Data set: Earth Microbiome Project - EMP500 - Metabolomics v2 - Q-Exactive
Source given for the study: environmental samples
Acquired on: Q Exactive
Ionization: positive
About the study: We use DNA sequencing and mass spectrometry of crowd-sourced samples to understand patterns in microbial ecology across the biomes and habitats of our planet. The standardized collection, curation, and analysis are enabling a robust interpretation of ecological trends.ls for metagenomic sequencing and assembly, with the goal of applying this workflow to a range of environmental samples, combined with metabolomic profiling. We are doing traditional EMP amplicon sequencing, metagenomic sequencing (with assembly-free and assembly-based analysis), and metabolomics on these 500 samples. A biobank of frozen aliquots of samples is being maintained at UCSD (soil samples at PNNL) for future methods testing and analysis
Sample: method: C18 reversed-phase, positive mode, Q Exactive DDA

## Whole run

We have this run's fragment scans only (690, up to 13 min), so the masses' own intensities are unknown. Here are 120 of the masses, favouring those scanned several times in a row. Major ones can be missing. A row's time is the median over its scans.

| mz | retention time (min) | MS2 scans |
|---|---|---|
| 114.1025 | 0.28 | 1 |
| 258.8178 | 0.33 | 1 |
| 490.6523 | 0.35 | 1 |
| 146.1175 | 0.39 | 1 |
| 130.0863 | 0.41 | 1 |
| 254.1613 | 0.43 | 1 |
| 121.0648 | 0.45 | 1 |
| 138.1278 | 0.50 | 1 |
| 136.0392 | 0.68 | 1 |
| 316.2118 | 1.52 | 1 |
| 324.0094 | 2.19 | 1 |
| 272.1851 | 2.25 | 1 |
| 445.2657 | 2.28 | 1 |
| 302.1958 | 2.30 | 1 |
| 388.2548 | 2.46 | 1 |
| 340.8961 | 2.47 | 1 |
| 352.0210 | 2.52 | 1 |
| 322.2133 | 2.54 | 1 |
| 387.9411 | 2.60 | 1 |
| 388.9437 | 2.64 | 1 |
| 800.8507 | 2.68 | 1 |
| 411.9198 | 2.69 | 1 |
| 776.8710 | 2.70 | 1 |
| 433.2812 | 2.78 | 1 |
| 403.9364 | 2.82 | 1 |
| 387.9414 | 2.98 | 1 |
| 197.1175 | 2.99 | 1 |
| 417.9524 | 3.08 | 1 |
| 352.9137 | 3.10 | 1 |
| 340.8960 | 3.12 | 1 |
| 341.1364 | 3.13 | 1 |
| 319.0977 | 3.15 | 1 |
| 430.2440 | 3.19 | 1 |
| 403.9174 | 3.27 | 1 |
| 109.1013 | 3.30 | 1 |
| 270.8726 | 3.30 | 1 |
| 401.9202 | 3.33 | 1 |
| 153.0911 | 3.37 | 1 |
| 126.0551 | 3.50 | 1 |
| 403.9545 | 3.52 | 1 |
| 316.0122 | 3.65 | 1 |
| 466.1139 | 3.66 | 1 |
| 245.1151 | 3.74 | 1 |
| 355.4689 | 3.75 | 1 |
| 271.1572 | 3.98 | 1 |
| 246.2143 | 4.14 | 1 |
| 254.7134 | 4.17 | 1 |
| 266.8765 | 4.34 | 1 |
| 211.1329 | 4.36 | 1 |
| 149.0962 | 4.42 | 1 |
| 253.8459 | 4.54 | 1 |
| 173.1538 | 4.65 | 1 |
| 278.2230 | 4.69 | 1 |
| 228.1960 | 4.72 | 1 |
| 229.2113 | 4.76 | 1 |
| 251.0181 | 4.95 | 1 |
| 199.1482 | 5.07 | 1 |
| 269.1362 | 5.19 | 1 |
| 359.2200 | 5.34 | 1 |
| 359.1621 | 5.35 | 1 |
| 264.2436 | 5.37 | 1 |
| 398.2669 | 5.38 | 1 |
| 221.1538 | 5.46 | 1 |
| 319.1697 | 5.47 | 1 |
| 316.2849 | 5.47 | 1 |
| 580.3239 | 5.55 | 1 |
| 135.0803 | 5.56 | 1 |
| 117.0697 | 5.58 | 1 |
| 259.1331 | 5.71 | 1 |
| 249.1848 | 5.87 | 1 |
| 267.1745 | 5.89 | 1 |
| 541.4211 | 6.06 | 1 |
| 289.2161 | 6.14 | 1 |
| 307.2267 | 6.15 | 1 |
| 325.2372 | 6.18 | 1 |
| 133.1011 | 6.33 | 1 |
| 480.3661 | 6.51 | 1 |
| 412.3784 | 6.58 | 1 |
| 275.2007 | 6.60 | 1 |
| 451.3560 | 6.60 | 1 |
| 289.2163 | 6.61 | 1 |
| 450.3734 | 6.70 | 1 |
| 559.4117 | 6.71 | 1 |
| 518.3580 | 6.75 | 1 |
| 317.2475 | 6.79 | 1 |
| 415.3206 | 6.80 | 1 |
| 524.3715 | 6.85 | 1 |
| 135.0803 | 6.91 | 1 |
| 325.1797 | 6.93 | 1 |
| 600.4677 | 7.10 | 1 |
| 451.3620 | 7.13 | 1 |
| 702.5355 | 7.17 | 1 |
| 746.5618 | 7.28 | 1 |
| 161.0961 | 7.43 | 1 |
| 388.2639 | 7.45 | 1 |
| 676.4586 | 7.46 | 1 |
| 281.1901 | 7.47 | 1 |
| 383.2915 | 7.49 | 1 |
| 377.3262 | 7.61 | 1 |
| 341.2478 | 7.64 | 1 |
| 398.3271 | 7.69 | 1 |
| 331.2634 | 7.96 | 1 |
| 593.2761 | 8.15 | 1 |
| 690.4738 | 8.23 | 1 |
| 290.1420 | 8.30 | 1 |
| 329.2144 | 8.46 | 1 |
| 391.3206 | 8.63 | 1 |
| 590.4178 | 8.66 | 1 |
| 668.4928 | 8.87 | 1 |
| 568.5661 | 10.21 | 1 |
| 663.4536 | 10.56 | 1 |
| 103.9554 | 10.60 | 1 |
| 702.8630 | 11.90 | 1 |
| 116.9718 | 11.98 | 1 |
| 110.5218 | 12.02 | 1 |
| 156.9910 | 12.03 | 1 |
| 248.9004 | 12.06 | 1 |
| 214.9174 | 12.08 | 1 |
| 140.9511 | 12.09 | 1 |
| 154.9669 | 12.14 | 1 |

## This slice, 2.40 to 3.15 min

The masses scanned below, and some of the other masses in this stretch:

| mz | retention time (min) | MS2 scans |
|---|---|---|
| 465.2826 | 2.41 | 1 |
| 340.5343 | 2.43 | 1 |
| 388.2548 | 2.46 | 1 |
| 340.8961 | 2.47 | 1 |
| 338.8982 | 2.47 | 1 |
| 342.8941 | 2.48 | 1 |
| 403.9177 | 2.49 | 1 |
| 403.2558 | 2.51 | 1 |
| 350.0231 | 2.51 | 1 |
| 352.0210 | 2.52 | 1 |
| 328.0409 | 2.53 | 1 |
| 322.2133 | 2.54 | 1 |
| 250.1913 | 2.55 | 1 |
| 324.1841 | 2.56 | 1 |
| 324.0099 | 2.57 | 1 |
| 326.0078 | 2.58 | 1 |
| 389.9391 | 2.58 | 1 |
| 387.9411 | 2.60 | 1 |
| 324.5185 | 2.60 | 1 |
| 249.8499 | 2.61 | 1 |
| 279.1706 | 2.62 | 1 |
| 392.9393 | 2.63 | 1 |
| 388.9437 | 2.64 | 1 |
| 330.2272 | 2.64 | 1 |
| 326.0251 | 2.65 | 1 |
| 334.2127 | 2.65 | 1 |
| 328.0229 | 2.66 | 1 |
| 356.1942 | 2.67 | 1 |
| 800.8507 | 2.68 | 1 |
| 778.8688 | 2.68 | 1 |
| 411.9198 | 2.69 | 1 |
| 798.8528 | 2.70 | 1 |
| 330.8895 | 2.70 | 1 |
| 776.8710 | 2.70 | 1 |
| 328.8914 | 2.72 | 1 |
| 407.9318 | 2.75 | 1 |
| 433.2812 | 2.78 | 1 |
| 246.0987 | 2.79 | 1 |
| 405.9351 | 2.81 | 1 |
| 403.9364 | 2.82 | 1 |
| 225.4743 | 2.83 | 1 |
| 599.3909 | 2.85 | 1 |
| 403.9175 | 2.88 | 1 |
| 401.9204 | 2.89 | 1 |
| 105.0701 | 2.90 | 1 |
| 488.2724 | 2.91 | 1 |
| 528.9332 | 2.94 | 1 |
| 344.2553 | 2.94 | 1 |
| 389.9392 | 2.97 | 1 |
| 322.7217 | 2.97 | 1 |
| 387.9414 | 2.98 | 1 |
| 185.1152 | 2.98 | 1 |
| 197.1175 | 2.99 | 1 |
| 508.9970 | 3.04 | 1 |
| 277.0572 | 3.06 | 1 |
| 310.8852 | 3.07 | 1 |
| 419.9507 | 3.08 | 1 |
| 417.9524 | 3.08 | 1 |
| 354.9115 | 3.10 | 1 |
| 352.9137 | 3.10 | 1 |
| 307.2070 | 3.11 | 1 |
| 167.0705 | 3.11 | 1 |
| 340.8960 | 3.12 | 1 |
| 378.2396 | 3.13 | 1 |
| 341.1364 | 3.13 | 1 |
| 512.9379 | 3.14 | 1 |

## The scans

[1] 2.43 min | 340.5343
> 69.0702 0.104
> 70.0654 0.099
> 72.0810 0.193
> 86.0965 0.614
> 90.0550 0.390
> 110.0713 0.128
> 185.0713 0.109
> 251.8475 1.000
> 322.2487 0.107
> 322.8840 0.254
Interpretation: Small ions: 110.0713 C5H8N3+, 90.0550 C3H8NO2+, 86.0965 C5H12N+, 72.0810 C4H10N+, 70.0654 C4H8N+, 69.0702 C5H9+. Possible markers: 86.0965 (leucine or isoleucine immonium).

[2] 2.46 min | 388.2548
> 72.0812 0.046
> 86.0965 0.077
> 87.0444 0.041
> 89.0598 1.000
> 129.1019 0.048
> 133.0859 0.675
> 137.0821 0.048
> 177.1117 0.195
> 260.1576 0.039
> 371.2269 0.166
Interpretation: Likely Octaethylene glycol, OCCOCCOCCOCCOCCOCCOCCOCCO (C16H34O9, [M+NH4]+). Class: Organooxygen compounds.
Chance of each structure for C16H34O9 [M+NH4]+: Octaethylene glycol, OCCOCCOCCOCCOCCOCCOCCOCCO: 90%; something else: 10%
Peak assignments: m/z 371.2269 C16H35O9+; m/z 177.1117 C8H17O4+; m/z 133.0859 C6H13O3+; m/z 89.0598 C4H9O2+; m/z 87.0444 C4H7O2+

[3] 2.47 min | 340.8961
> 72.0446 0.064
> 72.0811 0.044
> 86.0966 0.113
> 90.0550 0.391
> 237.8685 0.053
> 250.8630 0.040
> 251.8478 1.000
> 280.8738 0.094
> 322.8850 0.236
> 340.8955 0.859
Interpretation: Neutral losses: H2O to 322.8850. Small ions: 90.0550 C3H8NO2+, 86.0966 C5H12N+, 72.0446 C3H6NO+.

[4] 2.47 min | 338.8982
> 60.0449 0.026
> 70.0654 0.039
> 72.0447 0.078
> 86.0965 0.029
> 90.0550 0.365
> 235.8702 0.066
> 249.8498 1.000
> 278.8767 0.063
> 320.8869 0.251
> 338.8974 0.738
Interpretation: Tentative composition C8H9Br2N2O3+.
Chance of each structure for C8H8Br2N2O3 [M+H]+: 3-[(4,5-dibromo-1H-pyrrole-2-carbonyl)amino]propanoic acid, O=C(O)CCNC(=O)c1cc(Br)c(Br)[nH]1: 22%; O=C(O)CCNC(=O)c1[nH]cc(Br)c1Br (in silico): 7%; something else: 71%
Peak assignments: m/z 338.8974 C8H9Br2N2O3+ (precursor); m/z 320.8869 C8H7Br2N2O2+; m/z 278.8767 C6H5Br2N2O+; m/z 249.8498 C5H2Br2NO+; m/z 235.8702 C5H4Br2N+; m/z 90.0550 C3H8NO2+; m/z 72.0447 C3H6NO+

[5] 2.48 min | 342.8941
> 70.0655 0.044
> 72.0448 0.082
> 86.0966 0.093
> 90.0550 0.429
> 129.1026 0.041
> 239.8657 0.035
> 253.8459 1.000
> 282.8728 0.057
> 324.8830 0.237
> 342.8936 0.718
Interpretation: Neutral losses: H2O to 324.8830. Small ions: 90.0550 C3H8NO2+, 86.0966 C5H12N+, 72.0448 C3H6NO+.

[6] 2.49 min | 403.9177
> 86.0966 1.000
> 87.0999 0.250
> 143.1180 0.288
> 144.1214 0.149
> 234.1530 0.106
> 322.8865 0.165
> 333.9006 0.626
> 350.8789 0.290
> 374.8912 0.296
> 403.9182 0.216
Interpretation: Small ions: 143.1180 C7H15N2O+, 86.0966 C5H12N+. Possible markers: 86.0966 (leucine or isoleucine immonium).

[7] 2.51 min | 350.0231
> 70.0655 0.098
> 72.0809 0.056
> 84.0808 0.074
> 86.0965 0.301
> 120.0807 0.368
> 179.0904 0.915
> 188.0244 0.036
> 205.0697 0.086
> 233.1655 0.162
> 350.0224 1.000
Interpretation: Ion C11H14BrN5NaO2+, likely [M+Na]+ of C11H14BrN5O2; structure open. Another ion of the same compound would help confirm this.
Peak assignments: m/z 350.0224 C11H14BrN5NaO2+ (precursor); m/z 205.0697 C7H10N4NaO2+; m/z 179.0904 C6H12N4NaO+; m/z 120.0807 C8H10N+; m/z 86.0965 C5H12N+; m/z 84.0808 C5H10N+; m/z 72.0809 C4H10N+; m/z 70.0655 C4H8N+

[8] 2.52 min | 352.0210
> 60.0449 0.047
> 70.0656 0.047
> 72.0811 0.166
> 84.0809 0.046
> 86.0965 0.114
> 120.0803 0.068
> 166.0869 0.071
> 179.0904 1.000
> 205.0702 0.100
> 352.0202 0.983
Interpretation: Small ions: 86.0965 C5H12N+, 72.0811 C4H10N+.

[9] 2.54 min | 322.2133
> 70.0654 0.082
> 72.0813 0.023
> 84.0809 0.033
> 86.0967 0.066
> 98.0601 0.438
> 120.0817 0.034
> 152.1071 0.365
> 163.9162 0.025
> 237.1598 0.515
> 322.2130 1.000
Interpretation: Ion C17H28N3O3+, likely [M+H]+ of C17H27N3O3; structure open.
Peak assignments: m/z 322.2130 C17H28N3O3+ (precursor); m/z 237.1598 C13H21N2O2+; m/z 152.1071 C9H14NO+; m/z 120.0817 C8H10N+; m/z 98.0601 C5H8NO+; m/z 86.0967 C5H12N+; m/z 84.0809 C5H10N+; m/z 72.0813 C4H10N+; m/z 70.0654 C4H8N+

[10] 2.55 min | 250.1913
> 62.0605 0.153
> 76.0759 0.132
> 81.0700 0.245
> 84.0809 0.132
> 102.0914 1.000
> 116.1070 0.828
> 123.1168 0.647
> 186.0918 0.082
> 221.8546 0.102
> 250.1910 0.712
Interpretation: Candidate ion formulas, none certain: C14H24N3O+ 0.87. Top candidate: [M+H]+ of C14H23N3O. If C14H24N3O+: fragments: 123.1168 C9H15+, 116.1070 C6H14NO+, 102.0914 C5H12NO+, 84.0809 C5H10N+, 81.0700 C6H9+, 76.0759 C3H10NO+, 62.0605 C2H8NO+.

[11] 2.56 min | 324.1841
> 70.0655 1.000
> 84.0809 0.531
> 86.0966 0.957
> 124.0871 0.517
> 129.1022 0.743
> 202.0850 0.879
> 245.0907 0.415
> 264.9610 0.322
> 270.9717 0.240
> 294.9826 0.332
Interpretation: Small ions: 129.1022 C6H13N2O+, 124.0871 C6H10N3+, 86.0966 C5H12N+, 84.0809 C5H10N+, 70.0655 C4H8N+. Possible markers: 86.0966 (leucine or isoleucine immonium), 84.0809 (lysine or pipecolate immonium), 70.0655 (proline immonium).

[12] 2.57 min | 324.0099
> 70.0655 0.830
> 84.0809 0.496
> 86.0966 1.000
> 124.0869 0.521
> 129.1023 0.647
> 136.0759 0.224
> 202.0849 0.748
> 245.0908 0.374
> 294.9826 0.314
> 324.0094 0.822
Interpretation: Tentative composition C11H11BrN5O2+. This scan alone may not settle the call.

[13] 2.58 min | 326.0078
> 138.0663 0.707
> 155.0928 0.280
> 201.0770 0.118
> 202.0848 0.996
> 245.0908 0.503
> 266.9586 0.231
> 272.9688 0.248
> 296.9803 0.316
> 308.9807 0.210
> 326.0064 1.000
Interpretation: Neutral losses: NH3 to 308.9807.

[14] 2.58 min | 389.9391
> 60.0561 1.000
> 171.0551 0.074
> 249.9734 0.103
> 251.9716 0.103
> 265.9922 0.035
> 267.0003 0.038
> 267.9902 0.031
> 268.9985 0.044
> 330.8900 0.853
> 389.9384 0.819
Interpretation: Candidate ion formulas, none certain: C11H9BrN3O6S+ 0.23.

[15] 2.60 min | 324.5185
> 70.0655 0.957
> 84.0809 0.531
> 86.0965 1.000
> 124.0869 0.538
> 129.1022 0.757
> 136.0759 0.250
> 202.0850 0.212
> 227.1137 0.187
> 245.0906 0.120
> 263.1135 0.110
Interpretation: Small ions: 124.0869 C6H10N3+, 86.0965 C5H12N+, 84.0809 C5H10N+, 70.0655 C4H8N+. Possible markers: 86.0965 (leucine or isoleucine immonium), 84.0809 (lysine or pipecolate immonium), 70.0655 (proline immonium).

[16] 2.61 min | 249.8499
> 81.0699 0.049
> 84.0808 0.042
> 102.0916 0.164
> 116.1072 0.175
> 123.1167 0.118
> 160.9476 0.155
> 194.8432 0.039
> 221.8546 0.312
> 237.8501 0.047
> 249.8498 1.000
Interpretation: Ion formula C5H2Br2NO+; adduct and structure open. This scan alone may not settle the call.

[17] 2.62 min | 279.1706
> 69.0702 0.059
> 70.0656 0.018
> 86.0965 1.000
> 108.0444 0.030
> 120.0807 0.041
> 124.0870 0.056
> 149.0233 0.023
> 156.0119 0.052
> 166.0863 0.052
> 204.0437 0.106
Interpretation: Ion C15H23N2O3+, likely [M+H]+ of C15H22N2O3; structure open.
Chance of each structure for C15H22N2O3 [M+H]+: H-Ile-Phe, CCC(C)C(N)C(=O)NC(Cc1ccccc1)C(=O)O: 16%; H-Leu-Phe-OH, CC(C)CC(N)C(=O)NC(Cc1ccccc1)C(=O)O: 12%; something else: 72%
Peak assignments: m/z 166.0863 C9H12NO2+; m/z 120.0807 C8H10N+; m/z 86.0965 C5H12N+; m/z 69.0702 C5H9+

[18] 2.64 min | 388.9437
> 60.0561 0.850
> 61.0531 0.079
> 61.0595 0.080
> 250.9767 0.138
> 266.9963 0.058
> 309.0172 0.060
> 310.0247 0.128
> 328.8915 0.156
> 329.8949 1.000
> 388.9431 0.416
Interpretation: Ion formula C11H12Br2N5O+; adduct and structure open. The selected precursor is its M+1 isotope peak.

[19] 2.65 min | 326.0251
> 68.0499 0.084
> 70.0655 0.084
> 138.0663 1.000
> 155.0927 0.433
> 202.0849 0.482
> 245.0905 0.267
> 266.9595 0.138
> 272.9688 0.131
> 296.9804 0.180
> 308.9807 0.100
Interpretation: [M+H]+ of C11H12BrN5O2; probably Nc1nc(O)c(C2CCNC(=O)c3[nH]c(Br)cc32)[nH]1 or a near isomer.
Chance of each structure for C11H12BrN5O2 [M+H]+: Nc1nc(O)c(C2CCNC(=O)c3[nH]c(Br)cc32)[nH]1: 45%; Nc1ncc(C(=O)CCNC(=O)c2cc(Br)c[nH]2)[nH]1: 3%; something else: 52%
Peak assignments: m/z 202.0849 C10H10N4O+•; m/z 155.0927 C6H11N4O+; m/z 138.0663 C6H8N3O+; m/z 70.0655 C4H8N+; m/z 68.0499 C4H6N+

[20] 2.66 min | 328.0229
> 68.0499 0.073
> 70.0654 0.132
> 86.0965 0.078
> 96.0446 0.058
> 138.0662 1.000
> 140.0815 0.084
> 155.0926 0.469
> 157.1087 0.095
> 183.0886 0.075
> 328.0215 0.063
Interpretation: Small ions: 138.0662 C6H8N3O+, 96.0446 C5H6NO+, 86.0965 C5H12N+, 70.0654 C4H8N+, 68.0499 C4H6N+.

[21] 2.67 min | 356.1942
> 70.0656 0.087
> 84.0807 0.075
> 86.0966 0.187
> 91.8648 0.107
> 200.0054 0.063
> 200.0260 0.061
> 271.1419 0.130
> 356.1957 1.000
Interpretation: Ion C18H27N3NaO3+, likely [M+Na]+ of C18H27N3O3; structure open. Another ion of the same compound would help confirm this.
Peak assignments: m/z 356.1957 C18H27N3NaO3+ (precursor); m/z 271.1419 C14H20N2NaO2+; m/z 86.0966 C5H12N+; m/z 84.0807 C5H10N+; m/z 70.0656 C4H8N+

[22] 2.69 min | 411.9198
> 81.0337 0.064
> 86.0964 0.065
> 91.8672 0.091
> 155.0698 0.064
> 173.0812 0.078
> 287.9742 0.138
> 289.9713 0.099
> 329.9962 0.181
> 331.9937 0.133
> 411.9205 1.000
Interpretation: Small ions: 173.0812 C8H13O4+, 155.0698 C8H11O3+, 86.0964 C5H12N+, 81.0337 C5H5O+. Possible markers: 86.0964 (leucine or isoleucine immonium).

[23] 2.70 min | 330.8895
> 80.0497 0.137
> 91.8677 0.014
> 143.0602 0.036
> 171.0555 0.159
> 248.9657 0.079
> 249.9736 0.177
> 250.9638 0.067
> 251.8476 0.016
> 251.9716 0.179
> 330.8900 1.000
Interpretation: Reads as inorganic or metal-containing ion.

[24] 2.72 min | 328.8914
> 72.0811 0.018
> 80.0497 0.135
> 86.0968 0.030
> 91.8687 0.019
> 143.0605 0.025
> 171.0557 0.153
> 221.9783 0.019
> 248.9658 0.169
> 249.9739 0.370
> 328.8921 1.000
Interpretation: Small ions: 86.0968 C5H12N+, 80.0497 C5H6N+.

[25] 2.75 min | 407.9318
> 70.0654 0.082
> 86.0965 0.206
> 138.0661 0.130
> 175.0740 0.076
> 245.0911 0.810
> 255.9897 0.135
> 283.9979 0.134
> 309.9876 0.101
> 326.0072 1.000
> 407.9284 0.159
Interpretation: Small ions: 138.0661 C6H8N3O+, 86.0965 C5H12N+, 70.0654 C4H8N+. Possible markers: 86.0965 (leucine or isoleucine immonium).

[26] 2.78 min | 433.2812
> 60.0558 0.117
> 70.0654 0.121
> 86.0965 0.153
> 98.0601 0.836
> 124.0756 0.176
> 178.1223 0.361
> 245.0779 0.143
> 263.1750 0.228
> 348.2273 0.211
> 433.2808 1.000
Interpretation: Tentatively O=C1CCCN1CCC(CC(CCN1CCCC1=O)N1CCCC1=O)N1CCCC1=O (C23H36N4O4, [M+H]+).
Chance of each structure for C23H36N4O4 [M+H]+: O=C1CCCN1CCC(CC(CCN1CCCC1=O)N1CCCC1=O)N1CCCC1=O: 69%; something else: 31%
Peak assignments: m/z 433.2808 C23H37N4O4+ (precursor); m/z 348.2273 C19H30N3O3+; m/z 263.1750 C15H23N2O2+; m/z 178.1223 C11H16NO+; m/z 124.0756 C7H10NO+; m/z 98.0601 C5H8NO+; m/z 86.0965 C5H12N+; m/z 70.0654 C4H8N+

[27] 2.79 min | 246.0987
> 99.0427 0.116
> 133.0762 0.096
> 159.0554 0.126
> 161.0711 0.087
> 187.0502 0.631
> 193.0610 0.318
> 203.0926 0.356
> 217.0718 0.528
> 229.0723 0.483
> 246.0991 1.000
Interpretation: Tentatively N=C1NC(=O)C(=C2CCNC(=O)c3[nH]ccc32)N1 (C11H11N5O2, [M+H]+).
Chance of each structure for C11H11N5O2 [M+H]+: N=C1NC(=O)C(=C2CCNC(=O)c3[nH]ccc32)N1: 58%; NC1=NC(=C2CNC(=O)c3[nH]ccc3C2)C(=O)N1: 6%; something else: 36%
Peak assignments: m/z 246.0991 C11H12N5O2+ (precursor); m/z 229.0723 C11H9N4O2+; m/z 217.0718 C10H9N4O2+; m/z 203.0926 C10H11N4O+; m/z 187.0502 C10H7N2O2+; m/z 161.0711 C9H9N2O+; m/z 159.0554 C9H7N2O+; m/z 133.0762 C8H9N2+

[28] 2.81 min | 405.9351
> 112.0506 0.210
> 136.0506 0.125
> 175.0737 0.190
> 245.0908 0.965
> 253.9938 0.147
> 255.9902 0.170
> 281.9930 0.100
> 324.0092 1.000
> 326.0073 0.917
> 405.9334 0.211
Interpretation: Small ions: 112.0506 C4H6N3O+.

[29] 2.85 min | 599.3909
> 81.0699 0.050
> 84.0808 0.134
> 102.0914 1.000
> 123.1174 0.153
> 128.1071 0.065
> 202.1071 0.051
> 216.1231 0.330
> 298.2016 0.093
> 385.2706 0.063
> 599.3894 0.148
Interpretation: Small ions: 128.1071 C7H14NO+, 123.1174 C9H15+, 102.0914 C5H12NO+, 84.0808 C5H10N+, 81.0699 C6H9+. Candidate ion formulas, none certain: C31H55N2O9+ 0.19.

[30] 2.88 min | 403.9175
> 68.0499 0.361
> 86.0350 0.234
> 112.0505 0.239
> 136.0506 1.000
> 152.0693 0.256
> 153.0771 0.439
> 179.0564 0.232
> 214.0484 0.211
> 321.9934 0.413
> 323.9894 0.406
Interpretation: Small ions: 153.0771 C6H9N4O+, 112.0505 C4H6N3O+, 68.0499 C4H6N+.

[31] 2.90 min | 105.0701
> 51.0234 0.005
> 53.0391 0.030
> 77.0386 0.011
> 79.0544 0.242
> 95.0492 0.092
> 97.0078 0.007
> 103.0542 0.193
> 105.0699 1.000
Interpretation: Ion formula C8H9+; adduct and structure open.

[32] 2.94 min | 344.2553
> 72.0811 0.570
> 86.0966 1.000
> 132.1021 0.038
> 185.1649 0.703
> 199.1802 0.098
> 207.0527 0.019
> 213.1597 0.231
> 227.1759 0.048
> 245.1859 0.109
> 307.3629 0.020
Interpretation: [M+H]+ of C17H33N3O4; a weak lead is Val-Leu-Ile, CCC(C)C(NC(=O)C(CC(C)C)NC(=O)C(N)C(C)C)C(=O)O or something close to it.
Peak assignments: m/z 245.1859 C12H25N2O3+; m/z 227.1759 C12H23N2O2+; m/z 213.1597 C11H21N2O2+; m/z 199.1802 C11H23N2O+; m/z 185.1649 C10H21N2O+; m/z 86.0966 C5H12N+; m/z 72.0811 C4H10N+

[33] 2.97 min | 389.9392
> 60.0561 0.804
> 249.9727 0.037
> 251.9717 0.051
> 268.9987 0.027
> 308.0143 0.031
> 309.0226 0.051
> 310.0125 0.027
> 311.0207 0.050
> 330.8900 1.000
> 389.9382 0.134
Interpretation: Candidate ion formulas, none certain: C11H9BrN3O6S+ 0.15.

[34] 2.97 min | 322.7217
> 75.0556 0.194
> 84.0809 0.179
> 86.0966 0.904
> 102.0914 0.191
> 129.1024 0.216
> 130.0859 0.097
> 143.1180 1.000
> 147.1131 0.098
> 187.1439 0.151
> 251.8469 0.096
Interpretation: Small ions: 102.0914 C5H12NO+, 86.0966 C5H12N+, 84.0809 C5H10N+, 75.0556 C2H7N2O+. Possible markers: 86.0966 (leucine or isoleucine immonium), 84.0809 (lysine or pipecolate immonium).

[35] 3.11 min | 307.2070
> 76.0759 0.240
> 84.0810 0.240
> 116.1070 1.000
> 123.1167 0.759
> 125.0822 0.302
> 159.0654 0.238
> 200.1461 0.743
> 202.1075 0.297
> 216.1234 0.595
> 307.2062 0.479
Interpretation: Small ions: 123.1167 C9H15+, 116.1070 C6H14NO+, 84.0810 C5H10N+, 76.0759 C3H10NO+. Possible markers: 84.0810 (lysine or pipecolate immonium).

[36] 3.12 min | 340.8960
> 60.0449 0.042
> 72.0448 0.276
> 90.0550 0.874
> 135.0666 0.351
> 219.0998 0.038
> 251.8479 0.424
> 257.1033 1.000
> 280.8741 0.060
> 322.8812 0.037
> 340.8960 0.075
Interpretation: Small ions: 135.0666 C6H7N4+, 90.0550 C3H8NO2+, 72.0448 C3H6NO+.

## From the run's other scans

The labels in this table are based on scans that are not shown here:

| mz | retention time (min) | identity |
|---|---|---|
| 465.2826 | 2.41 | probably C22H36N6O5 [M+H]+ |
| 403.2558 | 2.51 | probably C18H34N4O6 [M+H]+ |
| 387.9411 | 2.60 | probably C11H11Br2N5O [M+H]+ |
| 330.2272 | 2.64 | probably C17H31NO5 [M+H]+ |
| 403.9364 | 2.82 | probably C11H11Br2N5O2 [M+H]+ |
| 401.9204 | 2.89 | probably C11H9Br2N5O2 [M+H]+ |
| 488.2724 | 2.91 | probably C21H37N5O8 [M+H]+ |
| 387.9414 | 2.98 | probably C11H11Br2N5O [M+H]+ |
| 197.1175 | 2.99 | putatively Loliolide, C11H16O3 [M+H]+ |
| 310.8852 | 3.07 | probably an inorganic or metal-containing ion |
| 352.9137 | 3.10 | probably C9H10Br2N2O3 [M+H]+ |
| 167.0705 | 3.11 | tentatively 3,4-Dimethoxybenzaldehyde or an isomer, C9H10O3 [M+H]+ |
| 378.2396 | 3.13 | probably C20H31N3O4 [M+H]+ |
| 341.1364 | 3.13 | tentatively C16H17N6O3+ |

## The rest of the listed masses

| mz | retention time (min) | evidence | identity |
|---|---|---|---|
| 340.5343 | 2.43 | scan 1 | no label |
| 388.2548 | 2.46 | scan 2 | likely Octaethylene glycol, C16H34O9 [M+NH4]+, usually a lab contaminant |
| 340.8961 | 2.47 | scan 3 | no label |
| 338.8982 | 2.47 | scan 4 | tentatively C8H9Br2N2O3+ |
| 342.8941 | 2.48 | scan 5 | no label |
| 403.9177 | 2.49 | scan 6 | no label |
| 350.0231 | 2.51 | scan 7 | probably C11H14BrN5O2 [M+Na]+ |
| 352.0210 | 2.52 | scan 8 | no label |
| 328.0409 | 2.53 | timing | probably [M+H]+ of the molecule that gives 350.0231 (C11H14BrN5O2) |
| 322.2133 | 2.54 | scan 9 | probably C17H27N3O3 [M+H]+ |
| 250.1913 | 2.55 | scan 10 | no label |
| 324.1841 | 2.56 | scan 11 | no label |
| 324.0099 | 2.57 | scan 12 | tentatively C11H11BrN5O2+ |
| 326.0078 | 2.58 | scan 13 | no label |
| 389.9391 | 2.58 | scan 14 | no label |
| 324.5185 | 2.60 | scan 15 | no label |
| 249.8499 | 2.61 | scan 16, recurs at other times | probably C5H2Br2NO+ (perhaps background, or a peak's tail) |
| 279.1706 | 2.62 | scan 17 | probably C15H22N2O3 [M+H]+ |
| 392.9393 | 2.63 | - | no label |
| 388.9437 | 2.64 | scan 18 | perhaps an isotope peak of C11H12Br2N5O+ |
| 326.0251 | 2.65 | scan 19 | likely Nc1nc(O)c(C2CCNC(=O)c3[nH]c(Br)cc32)[nH]1 or an isomer, C11H12BrN5O2 [M+H]+ |
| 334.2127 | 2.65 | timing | probably [M+H]+ of the molecule that gives 356.1942 (C18H27N3O3) |
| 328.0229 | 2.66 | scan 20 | no label |
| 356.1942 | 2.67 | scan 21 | probably C18H27N3O3 [M+Na]+ |
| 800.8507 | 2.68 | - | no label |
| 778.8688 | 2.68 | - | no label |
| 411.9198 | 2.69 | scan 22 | no label |
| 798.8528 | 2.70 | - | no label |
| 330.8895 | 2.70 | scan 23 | probably an inorganic or metal-containing ion |
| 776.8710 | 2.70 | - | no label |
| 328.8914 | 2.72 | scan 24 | no label |
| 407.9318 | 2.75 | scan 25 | no label |
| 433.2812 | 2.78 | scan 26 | tentatively O=C1CCCN1CCC(CC(CCN1CCCC1=O)N1CCCC1=O)N1CCCC1=O, C23H36N4O4 [M+H]+, usually a lab contaminant |
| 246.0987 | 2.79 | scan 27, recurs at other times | tentatively N=C1NC(=O)C(=C2CCNC(=O)c3[nH]ccc32)N1, C11H11N5O2 [M+H]+ (perhaps background, or a peak's tail) |
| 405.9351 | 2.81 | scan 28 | no label |
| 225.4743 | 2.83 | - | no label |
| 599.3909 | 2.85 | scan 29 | no label |
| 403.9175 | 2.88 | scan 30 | no label |
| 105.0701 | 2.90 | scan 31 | probably C8H9+ |
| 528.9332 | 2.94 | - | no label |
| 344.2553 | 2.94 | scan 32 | tentatively Val-Leu-Ile or an isomer, C17H33N3O4 [M+H]+ |
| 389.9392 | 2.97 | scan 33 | no label |
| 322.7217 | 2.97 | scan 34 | no label |
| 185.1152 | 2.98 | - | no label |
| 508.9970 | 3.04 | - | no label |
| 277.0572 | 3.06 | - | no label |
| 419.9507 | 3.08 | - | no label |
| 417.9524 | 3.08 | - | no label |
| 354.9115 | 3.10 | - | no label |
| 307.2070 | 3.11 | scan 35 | no label |
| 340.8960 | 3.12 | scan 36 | no label |
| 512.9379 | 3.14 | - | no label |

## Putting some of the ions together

- At 2.51 min, 2 masses probably come from one molecule, C11H14BrN5O2: 350.0231 [M+Na]+ and 328.0409 [M+H]+.
- At 2.67 min, 2 masses probably come from one molecule, C18H27N3O3: 356.1942 [M+Na]+ and 334.2127 [M+H]+.